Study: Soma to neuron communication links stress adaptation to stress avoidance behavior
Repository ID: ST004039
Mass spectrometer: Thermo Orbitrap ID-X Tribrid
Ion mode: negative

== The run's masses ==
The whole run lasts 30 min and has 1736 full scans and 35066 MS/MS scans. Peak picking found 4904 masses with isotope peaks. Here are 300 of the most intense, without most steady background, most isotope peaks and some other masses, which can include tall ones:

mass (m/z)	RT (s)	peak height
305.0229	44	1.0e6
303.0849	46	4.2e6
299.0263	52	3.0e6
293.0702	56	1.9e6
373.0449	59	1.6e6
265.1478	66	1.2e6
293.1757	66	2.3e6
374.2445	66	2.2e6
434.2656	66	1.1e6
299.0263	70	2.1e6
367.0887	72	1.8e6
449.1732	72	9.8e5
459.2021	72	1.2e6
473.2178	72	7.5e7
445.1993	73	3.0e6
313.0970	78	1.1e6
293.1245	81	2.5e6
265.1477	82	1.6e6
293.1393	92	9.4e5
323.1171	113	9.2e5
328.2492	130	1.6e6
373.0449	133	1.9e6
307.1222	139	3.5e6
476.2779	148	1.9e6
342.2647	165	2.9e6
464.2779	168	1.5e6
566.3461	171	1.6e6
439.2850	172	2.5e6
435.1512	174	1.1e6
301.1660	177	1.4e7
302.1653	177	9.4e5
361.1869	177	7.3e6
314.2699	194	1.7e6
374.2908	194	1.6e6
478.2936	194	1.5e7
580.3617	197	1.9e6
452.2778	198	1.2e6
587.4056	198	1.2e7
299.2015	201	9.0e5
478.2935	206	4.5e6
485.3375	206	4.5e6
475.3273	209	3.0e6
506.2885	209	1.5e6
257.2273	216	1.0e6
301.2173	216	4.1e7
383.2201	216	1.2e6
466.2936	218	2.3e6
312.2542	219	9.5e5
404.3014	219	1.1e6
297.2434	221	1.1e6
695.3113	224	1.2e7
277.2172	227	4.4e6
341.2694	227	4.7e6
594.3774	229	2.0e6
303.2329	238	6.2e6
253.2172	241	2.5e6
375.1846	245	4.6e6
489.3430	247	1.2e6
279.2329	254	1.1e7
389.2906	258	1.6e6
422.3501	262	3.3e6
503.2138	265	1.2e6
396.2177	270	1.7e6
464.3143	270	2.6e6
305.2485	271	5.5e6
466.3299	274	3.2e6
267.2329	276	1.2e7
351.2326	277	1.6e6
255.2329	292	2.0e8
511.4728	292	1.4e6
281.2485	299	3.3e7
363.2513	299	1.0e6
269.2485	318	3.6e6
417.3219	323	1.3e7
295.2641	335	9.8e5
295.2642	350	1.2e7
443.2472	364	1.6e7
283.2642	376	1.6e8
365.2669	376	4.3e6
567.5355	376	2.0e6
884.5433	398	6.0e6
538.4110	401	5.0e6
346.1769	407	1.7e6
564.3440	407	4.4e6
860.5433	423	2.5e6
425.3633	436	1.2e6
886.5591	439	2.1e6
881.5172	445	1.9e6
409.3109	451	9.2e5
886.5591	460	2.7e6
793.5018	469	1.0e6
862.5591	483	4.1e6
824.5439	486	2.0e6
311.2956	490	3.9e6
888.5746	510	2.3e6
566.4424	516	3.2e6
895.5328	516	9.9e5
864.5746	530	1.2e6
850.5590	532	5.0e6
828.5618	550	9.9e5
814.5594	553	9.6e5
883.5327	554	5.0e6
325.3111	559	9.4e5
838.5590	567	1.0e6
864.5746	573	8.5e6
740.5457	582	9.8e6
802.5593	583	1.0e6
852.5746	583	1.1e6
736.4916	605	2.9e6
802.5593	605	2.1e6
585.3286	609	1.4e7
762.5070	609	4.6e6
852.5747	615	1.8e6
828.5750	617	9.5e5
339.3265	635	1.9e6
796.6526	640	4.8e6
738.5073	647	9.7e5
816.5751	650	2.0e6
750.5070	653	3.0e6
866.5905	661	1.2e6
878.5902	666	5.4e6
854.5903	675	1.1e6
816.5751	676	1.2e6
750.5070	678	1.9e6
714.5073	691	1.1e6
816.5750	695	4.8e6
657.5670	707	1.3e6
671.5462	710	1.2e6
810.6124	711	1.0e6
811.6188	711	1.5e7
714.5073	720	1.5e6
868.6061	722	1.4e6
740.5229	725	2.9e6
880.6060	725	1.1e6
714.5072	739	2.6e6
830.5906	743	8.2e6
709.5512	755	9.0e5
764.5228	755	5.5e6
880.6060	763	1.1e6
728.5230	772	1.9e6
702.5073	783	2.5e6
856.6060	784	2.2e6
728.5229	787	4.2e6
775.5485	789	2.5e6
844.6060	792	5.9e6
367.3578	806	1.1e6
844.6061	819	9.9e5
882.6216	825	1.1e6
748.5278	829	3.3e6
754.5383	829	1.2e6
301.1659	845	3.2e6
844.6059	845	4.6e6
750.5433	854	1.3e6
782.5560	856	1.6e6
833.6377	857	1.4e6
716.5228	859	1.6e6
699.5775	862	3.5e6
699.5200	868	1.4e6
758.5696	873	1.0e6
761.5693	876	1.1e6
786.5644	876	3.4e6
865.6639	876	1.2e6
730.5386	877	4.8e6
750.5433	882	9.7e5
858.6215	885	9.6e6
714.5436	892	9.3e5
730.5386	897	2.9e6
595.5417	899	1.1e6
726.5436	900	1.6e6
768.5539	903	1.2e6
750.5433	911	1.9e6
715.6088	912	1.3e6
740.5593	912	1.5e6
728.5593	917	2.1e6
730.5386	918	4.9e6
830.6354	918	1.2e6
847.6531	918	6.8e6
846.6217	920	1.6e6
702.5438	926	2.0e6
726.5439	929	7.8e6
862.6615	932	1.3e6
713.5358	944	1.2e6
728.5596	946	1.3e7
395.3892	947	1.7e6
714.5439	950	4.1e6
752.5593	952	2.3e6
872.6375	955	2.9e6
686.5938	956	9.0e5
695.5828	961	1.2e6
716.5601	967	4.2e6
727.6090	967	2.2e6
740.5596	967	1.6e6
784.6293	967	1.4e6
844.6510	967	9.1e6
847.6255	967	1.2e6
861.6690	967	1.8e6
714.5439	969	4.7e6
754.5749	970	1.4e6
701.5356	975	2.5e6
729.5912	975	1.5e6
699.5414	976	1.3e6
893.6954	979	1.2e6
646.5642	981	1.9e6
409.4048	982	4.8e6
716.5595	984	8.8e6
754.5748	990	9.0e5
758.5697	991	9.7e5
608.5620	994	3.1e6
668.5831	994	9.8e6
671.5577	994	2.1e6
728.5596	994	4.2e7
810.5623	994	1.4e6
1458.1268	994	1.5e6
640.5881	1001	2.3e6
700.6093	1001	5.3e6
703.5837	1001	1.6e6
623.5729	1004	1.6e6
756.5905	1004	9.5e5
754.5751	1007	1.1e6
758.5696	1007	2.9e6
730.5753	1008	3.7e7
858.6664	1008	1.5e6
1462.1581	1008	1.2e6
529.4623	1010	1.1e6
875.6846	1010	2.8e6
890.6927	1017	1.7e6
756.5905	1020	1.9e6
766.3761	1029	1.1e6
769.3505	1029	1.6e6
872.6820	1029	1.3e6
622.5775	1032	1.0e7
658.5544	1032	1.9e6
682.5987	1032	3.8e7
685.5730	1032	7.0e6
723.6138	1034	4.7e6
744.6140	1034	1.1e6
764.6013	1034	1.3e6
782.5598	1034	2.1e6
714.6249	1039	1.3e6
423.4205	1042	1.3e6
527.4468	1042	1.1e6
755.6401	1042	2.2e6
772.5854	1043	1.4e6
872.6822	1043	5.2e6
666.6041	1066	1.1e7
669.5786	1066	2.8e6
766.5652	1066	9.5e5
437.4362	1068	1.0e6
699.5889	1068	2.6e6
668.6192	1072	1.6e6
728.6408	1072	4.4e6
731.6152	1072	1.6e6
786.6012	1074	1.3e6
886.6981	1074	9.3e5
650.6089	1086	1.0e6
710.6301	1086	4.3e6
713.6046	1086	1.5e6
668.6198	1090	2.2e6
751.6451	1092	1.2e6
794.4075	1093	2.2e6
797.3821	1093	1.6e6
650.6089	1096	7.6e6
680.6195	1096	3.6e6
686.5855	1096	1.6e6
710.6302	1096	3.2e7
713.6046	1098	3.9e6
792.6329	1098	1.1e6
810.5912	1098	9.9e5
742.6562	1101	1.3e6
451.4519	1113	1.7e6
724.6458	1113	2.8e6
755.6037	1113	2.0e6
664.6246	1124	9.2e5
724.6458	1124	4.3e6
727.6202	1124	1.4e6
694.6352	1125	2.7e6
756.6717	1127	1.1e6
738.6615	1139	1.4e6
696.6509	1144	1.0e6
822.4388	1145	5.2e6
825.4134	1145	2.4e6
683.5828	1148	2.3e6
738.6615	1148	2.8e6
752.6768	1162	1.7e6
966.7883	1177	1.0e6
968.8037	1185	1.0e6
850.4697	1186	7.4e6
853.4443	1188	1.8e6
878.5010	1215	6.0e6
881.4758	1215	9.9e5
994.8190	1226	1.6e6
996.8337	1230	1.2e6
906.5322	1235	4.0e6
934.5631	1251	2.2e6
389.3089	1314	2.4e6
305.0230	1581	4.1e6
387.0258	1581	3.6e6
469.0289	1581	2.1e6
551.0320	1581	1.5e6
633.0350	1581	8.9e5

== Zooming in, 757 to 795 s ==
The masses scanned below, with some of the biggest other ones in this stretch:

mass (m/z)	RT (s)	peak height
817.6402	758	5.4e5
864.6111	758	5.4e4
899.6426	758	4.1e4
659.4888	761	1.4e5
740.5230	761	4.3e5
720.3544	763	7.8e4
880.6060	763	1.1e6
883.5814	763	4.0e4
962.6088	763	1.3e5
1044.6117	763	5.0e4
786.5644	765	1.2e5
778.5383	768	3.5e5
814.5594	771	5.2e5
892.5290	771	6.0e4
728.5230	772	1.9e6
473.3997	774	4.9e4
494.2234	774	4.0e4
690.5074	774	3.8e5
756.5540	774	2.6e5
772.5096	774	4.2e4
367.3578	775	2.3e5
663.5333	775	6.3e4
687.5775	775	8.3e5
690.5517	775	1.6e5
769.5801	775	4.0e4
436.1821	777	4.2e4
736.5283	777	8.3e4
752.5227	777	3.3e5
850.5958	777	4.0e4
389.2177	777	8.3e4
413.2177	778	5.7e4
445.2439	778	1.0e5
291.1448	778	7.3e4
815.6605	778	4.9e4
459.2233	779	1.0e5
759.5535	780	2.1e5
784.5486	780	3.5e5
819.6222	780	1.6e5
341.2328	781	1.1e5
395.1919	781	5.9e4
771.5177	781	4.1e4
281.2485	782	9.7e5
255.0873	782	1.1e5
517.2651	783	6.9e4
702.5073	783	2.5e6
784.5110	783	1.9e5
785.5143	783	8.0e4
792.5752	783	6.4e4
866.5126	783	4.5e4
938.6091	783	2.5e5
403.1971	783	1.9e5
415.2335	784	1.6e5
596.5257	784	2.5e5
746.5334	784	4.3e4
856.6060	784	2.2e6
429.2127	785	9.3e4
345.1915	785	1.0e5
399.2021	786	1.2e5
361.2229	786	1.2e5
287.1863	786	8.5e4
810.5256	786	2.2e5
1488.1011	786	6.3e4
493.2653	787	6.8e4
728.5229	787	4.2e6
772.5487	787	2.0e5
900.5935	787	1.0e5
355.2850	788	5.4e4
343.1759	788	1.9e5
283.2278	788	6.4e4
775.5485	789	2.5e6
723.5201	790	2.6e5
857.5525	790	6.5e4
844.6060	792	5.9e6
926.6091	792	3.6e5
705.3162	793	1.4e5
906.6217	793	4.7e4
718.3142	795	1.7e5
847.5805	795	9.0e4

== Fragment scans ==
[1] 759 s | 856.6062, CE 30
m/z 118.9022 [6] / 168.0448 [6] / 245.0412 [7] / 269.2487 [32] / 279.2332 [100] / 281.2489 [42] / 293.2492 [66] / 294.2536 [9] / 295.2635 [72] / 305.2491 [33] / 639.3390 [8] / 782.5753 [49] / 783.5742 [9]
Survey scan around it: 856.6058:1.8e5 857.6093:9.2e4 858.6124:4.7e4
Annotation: C47H87NO10P-; most likely C45H84NO8P as [M+CH3COO]-. No structure assigned. Class: Glycerophospholipids.
Assigned peaks:
  168.0448 = C11H6NO-
  269.2487 = C17H33O2-
  279.2332 = C18H31O2-
  281.2489 = C18H33O2-
  293.2492 = C19H33O2-
  295.2635 = C19H35O2-
  305.2491 = C20H33O2-

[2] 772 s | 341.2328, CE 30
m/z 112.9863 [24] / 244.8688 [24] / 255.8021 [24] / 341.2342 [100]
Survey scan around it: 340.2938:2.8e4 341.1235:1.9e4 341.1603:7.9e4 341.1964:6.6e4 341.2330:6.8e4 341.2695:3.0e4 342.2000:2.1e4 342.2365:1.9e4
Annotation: Composition C19H33O5-; not identified further. This scan alone may not settle the call. The spectrum may be mixed.

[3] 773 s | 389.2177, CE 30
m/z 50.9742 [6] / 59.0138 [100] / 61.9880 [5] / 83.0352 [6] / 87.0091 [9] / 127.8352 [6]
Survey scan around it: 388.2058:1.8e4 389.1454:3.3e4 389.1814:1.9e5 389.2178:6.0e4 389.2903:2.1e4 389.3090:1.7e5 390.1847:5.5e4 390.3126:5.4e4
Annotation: Best ion formula, uncertain: C19H33O8-. The spectrum may be mixed.
Assigned peaks:
  59.0138 = C2H3O2-
  87.0091 = C3H3O3-

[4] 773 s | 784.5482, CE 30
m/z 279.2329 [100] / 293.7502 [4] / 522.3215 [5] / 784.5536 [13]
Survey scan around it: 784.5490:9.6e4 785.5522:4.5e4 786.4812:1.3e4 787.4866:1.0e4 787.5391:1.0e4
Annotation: C43H79NO9P-; most likely C43H80NO9P as [M-H]-. No structure assigned.
Assigned peaks:
  279.2329 = C18H31O2-
  522.3215 = C25H49NO8P-
  784.5536 = C43H79NO9P- (precursor)
Structure candidates for C43H80NO9P [M-H]-, most likely first:
  CCCCCC=CCC=CCCCCCCCC(=O)OCC(COP(=O)(O)OCCNC(=O)CCCCCCCCCCC)OC(=O)CCCCCCC: 9%
  CCCCCC=CCC=CCCCCCCCC(=O)OCC(COP(=O)(O)OCCNC(=O)CCCCCCC)OC(=O)CCCCCCCCCCC: 8%
  CCCCCC=CCC=CCCCCCCCC(=O)OCC(COP(=O)(O)OCCNC(=O)CCCCCCCCC)OC(=O)CCCCCCCCC: 8%
  CCCCCC=CCC=CCCCCCCCC(=O)OCC(COP(=O)(O)OCCNC(=O)CCCCC)OC(=O)CCCCCCCCCCCCC: 8%
  CCCCCC=CCC=CCCCCCCCC(=O)OCC(COP(=O)(O)OCCNC(=O)CCCCCCCCCCCCC)OC(=O)CCCCC: 5%
  none of these: 62%

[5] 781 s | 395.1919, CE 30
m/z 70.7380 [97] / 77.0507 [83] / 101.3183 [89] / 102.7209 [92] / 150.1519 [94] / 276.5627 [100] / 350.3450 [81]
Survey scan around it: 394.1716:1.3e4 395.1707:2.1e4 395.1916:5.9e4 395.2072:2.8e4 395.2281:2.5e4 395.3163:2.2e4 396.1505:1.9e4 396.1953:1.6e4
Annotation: Best ion formula, uncertain: C17H31O10-. Another ion of the same compound would help confirm this. Some main peaks are unassigned, so the spectrum may be mixed. The spectrum may be mixed.

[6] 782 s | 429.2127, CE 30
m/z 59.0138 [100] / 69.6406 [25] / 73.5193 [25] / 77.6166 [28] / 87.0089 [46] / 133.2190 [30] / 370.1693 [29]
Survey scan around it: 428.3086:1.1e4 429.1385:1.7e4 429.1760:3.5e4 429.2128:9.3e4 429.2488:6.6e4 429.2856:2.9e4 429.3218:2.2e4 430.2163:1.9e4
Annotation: Composition C21H33O9-; not identified further. This scan alone may not settle the call. The spectrum may be mixed.
Assigned peaks:
  59.0138 = C2H3O2-
  87.0089 = C3H3O3-

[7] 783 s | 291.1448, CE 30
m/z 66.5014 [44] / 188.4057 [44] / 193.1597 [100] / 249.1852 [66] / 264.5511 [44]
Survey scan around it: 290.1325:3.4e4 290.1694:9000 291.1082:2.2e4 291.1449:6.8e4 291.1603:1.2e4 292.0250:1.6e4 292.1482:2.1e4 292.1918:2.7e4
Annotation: Best ion formula, uncertain: C13H23O7-. Another ion of the same compound would help confirm this. Some main peaks are unassigned, so the spectrum may be mixed.

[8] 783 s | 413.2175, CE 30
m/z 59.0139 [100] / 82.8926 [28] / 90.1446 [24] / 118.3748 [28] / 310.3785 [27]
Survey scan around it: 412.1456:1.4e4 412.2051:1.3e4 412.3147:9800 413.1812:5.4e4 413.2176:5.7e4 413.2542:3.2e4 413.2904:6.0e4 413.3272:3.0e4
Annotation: Best ion formula, uncertain: C21H33O8-. Some main peaks are unassigned, so the spectrum may be mixed. The spectrum may be mixed.

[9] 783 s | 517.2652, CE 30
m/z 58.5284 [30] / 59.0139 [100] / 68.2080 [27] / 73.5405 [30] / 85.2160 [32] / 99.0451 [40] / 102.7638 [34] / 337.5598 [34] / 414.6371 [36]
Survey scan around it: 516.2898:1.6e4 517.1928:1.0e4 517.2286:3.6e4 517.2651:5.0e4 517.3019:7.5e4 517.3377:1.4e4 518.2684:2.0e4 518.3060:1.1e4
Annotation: Best ion formula, uncertain: C25H41O11-. Some main peaks are unassigned, so the spectrum may be mixed. The spectrum may be mixed.

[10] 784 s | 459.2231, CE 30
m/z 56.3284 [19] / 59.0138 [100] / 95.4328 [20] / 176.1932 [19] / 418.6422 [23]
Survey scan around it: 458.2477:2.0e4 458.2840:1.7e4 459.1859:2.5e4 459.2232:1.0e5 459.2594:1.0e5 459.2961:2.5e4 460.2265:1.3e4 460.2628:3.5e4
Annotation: Best ion formula, uncertain: C22H35O10-. This scan alone may not settle the call. The spectrum may be mixed.
Assigned peaks:
  59.0138 = C2H3O2-

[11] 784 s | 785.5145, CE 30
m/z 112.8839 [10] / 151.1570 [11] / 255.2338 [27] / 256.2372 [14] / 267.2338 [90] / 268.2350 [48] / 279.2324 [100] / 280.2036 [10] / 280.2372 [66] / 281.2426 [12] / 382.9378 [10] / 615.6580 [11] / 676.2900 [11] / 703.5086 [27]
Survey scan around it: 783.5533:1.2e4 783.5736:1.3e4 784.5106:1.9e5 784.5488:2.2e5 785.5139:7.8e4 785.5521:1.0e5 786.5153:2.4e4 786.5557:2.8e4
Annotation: Likely the lipid PS 36:3 (C42H76NO10P, [M-H]-). The selected precursor is its M+1 isotope peak. The spectrum may be mixed.

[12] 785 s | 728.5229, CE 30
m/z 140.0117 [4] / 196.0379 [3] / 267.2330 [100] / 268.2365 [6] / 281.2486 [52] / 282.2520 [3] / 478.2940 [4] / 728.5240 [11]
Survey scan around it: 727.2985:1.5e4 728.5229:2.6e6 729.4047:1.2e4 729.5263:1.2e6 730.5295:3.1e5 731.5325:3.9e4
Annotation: PE 17:1_18:1, C40H76NO8P, [M-H]-; phosphatidylethanolamine by its class-specific fragments.
Assigned peaks:
  140.0117 = C2H7NO4P-
  267.2330 = C17H31O2-
  281.2486 = C18H33O2-
  728.5240 = C40H75NO8P- (precursor)

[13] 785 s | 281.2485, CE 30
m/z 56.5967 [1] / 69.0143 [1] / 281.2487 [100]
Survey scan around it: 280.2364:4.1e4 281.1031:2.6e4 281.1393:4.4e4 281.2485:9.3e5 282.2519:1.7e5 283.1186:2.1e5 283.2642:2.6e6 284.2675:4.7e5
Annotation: Best ion formula, uncertain: C18H33O2-. This scan alone may not settle the call.

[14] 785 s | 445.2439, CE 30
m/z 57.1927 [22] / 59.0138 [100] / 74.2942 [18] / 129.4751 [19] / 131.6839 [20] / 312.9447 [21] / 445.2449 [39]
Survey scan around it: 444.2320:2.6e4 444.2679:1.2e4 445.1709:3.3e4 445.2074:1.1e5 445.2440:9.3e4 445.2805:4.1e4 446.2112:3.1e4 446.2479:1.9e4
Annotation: Best ion formula, uncertain: C22H37O9-. This scan alone may not settle the call. The spectrum may be mixed.

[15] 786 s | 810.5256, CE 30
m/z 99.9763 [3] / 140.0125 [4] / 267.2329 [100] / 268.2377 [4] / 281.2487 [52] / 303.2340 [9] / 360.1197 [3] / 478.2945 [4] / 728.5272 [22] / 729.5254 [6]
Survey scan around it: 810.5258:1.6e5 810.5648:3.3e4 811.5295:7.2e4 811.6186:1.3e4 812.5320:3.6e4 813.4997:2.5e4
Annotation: Appears at about the same time as scan 12, and together they fit one molecule, C40H76NO8P, as [M-H]- there and [M-H+CH3COONa]- here. From this scan alone: Formula: undetermined. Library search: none. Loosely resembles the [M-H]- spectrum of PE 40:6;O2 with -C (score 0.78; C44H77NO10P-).

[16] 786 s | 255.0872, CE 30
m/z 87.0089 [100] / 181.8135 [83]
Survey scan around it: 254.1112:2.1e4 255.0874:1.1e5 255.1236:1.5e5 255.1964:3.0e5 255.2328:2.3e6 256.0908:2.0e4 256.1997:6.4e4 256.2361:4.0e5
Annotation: Composition C12H15O6-; not identified further. This scan alone may not settle the call. The spectrum may be mixed.
Assigned peaks:
  87.0089 = C3H3O3- (loss of C9H12O3)

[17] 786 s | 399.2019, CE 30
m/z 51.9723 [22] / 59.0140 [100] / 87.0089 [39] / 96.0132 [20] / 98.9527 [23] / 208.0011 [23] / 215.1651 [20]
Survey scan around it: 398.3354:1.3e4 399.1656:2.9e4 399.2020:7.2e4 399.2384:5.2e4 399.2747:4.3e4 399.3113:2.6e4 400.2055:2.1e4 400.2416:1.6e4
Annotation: Best ion formula, uncertain: C20H31O8-. The spectrum may be mixed.
Assigned peaks:
  59.0140 = C2H3O2-
  87.0089 = C3H3O3-
  215.1651 = C12H23O3- (loss of C8H8O5)

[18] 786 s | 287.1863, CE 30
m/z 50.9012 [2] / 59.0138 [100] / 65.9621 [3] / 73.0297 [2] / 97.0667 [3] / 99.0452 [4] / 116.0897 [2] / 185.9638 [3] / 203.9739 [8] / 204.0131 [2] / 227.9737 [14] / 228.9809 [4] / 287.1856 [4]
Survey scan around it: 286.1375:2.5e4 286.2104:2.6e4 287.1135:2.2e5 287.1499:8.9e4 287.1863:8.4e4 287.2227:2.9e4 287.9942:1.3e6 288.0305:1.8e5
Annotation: Best ion formula, uncertain: C15H27O5-. Another ion of the same compound would help confirm this. The spectrum may be mixed.
Assigned peaks:
  59.0138 = C2H3O2-
  287.1856 = C15H27O5- (precursor)

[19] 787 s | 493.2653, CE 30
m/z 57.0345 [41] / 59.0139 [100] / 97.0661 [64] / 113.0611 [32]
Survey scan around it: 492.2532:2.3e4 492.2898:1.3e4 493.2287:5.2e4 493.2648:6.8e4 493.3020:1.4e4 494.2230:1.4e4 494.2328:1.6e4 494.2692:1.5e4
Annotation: Best ion formula, uncertain: C23H41O11-. Another ion of the same compound would help confirm this.
Assigned peaks:
  57.0345 = C3H5O-
  59.0139 = C2H3O2-
  97.0661 = C6H9O-
  113.0611 = C6H9O2-

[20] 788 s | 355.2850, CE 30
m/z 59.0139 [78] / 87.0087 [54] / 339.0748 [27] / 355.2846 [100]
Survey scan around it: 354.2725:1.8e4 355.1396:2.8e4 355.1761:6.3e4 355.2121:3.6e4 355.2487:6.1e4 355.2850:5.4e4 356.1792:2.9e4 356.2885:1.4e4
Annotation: Composition C21H39O4-; not identified further.
Assigned peaks:
  59.0139 = C2H3O2-
  87.0087 = C3H3O3-
  355.2846 = C21H39O4- (precursor)

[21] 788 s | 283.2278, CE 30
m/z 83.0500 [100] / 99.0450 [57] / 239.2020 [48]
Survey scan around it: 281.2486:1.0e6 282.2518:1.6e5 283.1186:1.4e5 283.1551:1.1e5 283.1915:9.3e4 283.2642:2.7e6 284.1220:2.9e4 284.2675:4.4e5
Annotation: Composition C17H31O3-; not identified further.
Assigned peaks:
  83.0500 = C5H7O-
  99.0450 = C5H7O2- (loss of C12H24O)
  239.2020 = C15H27O2- (loss of C2H4O)

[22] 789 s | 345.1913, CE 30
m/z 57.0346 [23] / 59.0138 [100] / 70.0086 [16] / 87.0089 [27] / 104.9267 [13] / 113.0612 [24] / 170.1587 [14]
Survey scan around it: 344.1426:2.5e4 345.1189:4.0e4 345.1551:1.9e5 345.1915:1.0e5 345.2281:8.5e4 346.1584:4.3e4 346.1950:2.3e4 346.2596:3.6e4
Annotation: Composition C17H29O7-; not identified further.
Assigned peaks:
  57.0346 = C3H5O-
  59.0138 = C2H3O2-
  87.0089 = C3H3O3-
  113.0612 = C6H9O2-

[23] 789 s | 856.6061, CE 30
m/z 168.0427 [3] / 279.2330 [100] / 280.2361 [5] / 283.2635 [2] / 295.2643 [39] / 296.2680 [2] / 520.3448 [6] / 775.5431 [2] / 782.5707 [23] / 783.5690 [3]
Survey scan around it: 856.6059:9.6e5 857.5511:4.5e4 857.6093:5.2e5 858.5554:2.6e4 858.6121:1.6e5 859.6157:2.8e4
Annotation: Level 3: PC 18:2_19:1 | C45H84NO8P | [M+CH3COO]-. Double-bond positions are not determined.
Assigned peaks:
  279.2330 = C18H31O2-
  295.2643 = C19H35O2-
  782.5707 = C44H81NO8P- (loss of C3H6O2)

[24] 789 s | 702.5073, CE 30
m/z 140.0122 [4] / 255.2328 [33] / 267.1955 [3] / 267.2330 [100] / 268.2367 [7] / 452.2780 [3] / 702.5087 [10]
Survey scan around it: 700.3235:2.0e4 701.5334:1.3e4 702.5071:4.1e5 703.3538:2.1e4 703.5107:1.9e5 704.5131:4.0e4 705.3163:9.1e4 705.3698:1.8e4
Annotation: The fragments point to phosphatidylethanolamine: PE 16:0_17:1, C38H74NO8P, [M-H]-.
Assigned peaks:
  140.0122 = C2H7NO4P-
  255.2328 = C16H31O2-
  267.2330 = C17H31O2-
  702.5087 = C38H73NO8P- (precursor)

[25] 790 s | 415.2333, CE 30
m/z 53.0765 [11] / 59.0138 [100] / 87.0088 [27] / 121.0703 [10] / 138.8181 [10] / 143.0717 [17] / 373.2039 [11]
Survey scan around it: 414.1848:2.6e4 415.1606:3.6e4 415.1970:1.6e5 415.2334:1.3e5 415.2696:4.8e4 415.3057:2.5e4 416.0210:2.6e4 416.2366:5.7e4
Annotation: Composition C21H35O8-; not identified further.
Assigned peaks:
  59.0138 = C2H3O2-
  87.0088 = C3H3O3-
  143.0717 = C7H11O3-

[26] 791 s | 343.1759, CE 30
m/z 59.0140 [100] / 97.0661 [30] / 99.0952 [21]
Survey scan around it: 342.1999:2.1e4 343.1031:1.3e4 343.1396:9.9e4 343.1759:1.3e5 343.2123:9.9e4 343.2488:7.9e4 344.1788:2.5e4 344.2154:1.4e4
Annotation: Composition C17H27O7-; not identified further.
Assigned peaks:
  59.0140 = C2H3O2-
  97.0661 = C6H9O-

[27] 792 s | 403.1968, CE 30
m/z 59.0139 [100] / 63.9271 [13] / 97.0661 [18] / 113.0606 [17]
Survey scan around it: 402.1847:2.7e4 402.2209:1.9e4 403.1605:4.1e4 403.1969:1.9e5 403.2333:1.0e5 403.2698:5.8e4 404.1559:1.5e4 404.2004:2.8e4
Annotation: Composition C19H31O9-; not identified further.
Assigned peaks:
  59.0139 = C2H3O2-
  97.0661 = C6H9O-
  113.0606 = C6H9O2-

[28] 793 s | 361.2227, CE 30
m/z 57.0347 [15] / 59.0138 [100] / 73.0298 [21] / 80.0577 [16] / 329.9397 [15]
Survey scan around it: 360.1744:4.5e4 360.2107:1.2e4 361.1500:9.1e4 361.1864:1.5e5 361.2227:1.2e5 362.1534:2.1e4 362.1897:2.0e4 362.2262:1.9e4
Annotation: Composition C18H33O7-; not identified further.
Assigned peaks:
  57.0347 = C3H5O-
  59.0138 = C2H3O2-
  73.0298 = C3H5O2-

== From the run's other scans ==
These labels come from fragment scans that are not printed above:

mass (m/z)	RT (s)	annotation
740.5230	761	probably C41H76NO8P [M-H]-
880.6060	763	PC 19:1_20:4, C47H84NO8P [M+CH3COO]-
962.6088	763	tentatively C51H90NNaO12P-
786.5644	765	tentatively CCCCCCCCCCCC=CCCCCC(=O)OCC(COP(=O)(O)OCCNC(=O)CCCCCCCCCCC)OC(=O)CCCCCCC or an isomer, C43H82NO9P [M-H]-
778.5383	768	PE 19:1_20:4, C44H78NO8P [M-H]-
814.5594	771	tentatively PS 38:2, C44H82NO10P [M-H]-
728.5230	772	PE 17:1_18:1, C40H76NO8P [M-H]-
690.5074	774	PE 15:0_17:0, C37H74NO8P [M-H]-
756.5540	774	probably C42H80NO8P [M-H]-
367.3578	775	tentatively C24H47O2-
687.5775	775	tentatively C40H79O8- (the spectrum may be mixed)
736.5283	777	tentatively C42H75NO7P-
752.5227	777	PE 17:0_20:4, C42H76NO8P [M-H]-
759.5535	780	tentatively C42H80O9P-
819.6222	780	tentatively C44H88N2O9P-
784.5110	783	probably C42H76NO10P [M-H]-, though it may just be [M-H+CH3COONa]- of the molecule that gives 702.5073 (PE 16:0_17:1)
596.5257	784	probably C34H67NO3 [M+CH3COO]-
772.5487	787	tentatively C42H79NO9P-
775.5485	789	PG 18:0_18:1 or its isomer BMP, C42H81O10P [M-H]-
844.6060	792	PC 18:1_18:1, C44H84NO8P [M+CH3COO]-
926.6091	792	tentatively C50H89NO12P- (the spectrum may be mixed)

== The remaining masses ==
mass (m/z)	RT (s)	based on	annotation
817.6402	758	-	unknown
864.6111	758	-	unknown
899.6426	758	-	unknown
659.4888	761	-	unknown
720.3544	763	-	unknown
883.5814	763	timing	probably [M+NO3]- of the molecule that gives 880.6060 (PC 19:1_20:4)
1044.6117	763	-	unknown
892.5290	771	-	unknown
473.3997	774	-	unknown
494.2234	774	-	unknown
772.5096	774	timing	probably [M-H+CH3COONa]- of the molecule that gives 690.5074 (PE 15:0_17:0)
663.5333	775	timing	probably [M+Cl]- of the molecule that gives 687.5775 (tentatively C38H76O6)
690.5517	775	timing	probably [M+NO3]- of the molecule that gives 687.5775 (tentatively C38H76O6)
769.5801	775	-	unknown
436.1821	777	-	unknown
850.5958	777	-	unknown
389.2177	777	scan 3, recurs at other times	tentatively C19H33O8- (the spectrum may be mixed) (perhaps background, or a peak's tail)
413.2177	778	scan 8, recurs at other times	tentatively C21H33O8- (the spectrum may be mixed) (perhaps background, or a peak's tail)
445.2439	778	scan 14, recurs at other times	tentatively C22H37O9- (the spectrum may be mixed) (perhaps background, or a peak's tail)
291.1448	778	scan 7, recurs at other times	tentatively C13H23O7- (the spectrum may be mixed) (perhaps background, or a peak's tail)
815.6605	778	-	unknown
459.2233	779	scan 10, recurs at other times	tentatively C22H35O10- (the spectrum may be mixed) (perhaps background, or a peak's tail)
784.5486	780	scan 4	probably C43H80NO9P [M-H]-
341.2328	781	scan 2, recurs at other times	probably C19H33O5- (the spectrum may be mixed) (perhaps background, or a peak's tail)
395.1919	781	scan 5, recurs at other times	tentatively C17H31O10- (the spectrum may be mixed) (perhaps background, or a peak's tail)
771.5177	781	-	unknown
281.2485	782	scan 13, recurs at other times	tentatively C18H33O2- (perhaps background, or a peak's tail)
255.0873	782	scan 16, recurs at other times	probably C12H15O6- (the spectrum may be mixed) (perhaps background, or a peak's tail)
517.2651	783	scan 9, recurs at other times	tentatively C25H41O11- (the spectrum may be mixed) (perhaps background, or a peak's tail)
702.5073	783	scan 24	PE 16:0_17:1, C38H74NO8P [M-H]-
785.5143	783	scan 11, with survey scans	probably an isotope peak of 784.5110
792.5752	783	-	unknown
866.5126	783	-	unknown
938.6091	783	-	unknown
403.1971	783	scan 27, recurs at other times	C19H31O9- (perhaps background, or a peak's tail)
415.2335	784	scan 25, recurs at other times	C21H35O8- (perhaps background, or a peak's tail)
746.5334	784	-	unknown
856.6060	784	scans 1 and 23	PC 18:2_19:1, C45H84NO8P [M+CH3COO]-
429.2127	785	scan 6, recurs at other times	probably C21H33O9- (the spectrum may be mixed) (perhaps background, or a peak's tail)
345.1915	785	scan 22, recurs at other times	C17H29O7- (perhaps background, or a peak's tail)
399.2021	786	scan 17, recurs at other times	tentatively C20H31O8- (the spectrum may be mixed) (perhaps background, or a peak's tail)
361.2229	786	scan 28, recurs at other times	C18H33O7- (perhaps background, or a peak's tail)
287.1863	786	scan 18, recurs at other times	tentatively C15H27O5- (the spectrum may be mixed) (perhaps background, or a peak's tail)
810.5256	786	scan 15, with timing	probably [M-H+CH3COONa]- of the molecule that gives 728.5229 (PE 17:1_18:1)
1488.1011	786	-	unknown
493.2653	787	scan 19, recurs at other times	tentatively C23H41O11- (perhaps background, or a peak's tail)
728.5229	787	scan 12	PE 17:1_18:1, C40H76NO8P [M-H]-
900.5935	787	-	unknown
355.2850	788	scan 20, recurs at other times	C21H39O4- (perhaps background, or a peak's tail)
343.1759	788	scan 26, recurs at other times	C17H27O7- (perhaps background, or a peak's tail)
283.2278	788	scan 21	C17H31O3-
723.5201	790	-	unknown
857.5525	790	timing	probably [M-H+CH3COONa]- of the molecule that gives 775.5485 (PG 18:0_18:1 or its isomer BMP)
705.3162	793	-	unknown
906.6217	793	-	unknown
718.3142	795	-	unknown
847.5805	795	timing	probably [M+NO3]- of the molecule that gives 844.6060 (PC 18:1_18:1)

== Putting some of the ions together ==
- At 763 s, 2 masses probably come from one molecule, PC 19:1_20:4 (C47H84NO8P): 880.6060 [M+CH3COO]- and 883.5814 [M+NO3]-.
- At 774 s, 2 masses probably come from one molecule, PE 15:0_17:0 (C37H74NO8P): 690.5074 [M-H]- and 772.5096 [M-H+CH3COONa]-.
- At 775 s, 3 masses probably come from one molecule, C38H76O6: 687.5775 [M+CH3COO]-, 663.5333 [M+Cl]- and 690.5517 [M+NO3]-.
- At 787 s, 2 masses probably come from one molecule, PE 17:1_18:1 (C40H76NO8P): 728.5229 [M-H]- and 810.5256 [M-H+CH3COONa]-.
- At 789 s, 2 masses probably come from one molecule, PG 18:0_18:1 or its isomer BMP (C42H81O10P): 775.5485 [M-H]- and 857.5525 [M-H+CH3COONa]-.
- At 792 s, 2 masses probably come from one molecule, PC 18:1_18:1 (C44H84NO8P): 844.6060 [M+CH3COO]- and 847.5805 [M+NO3]-.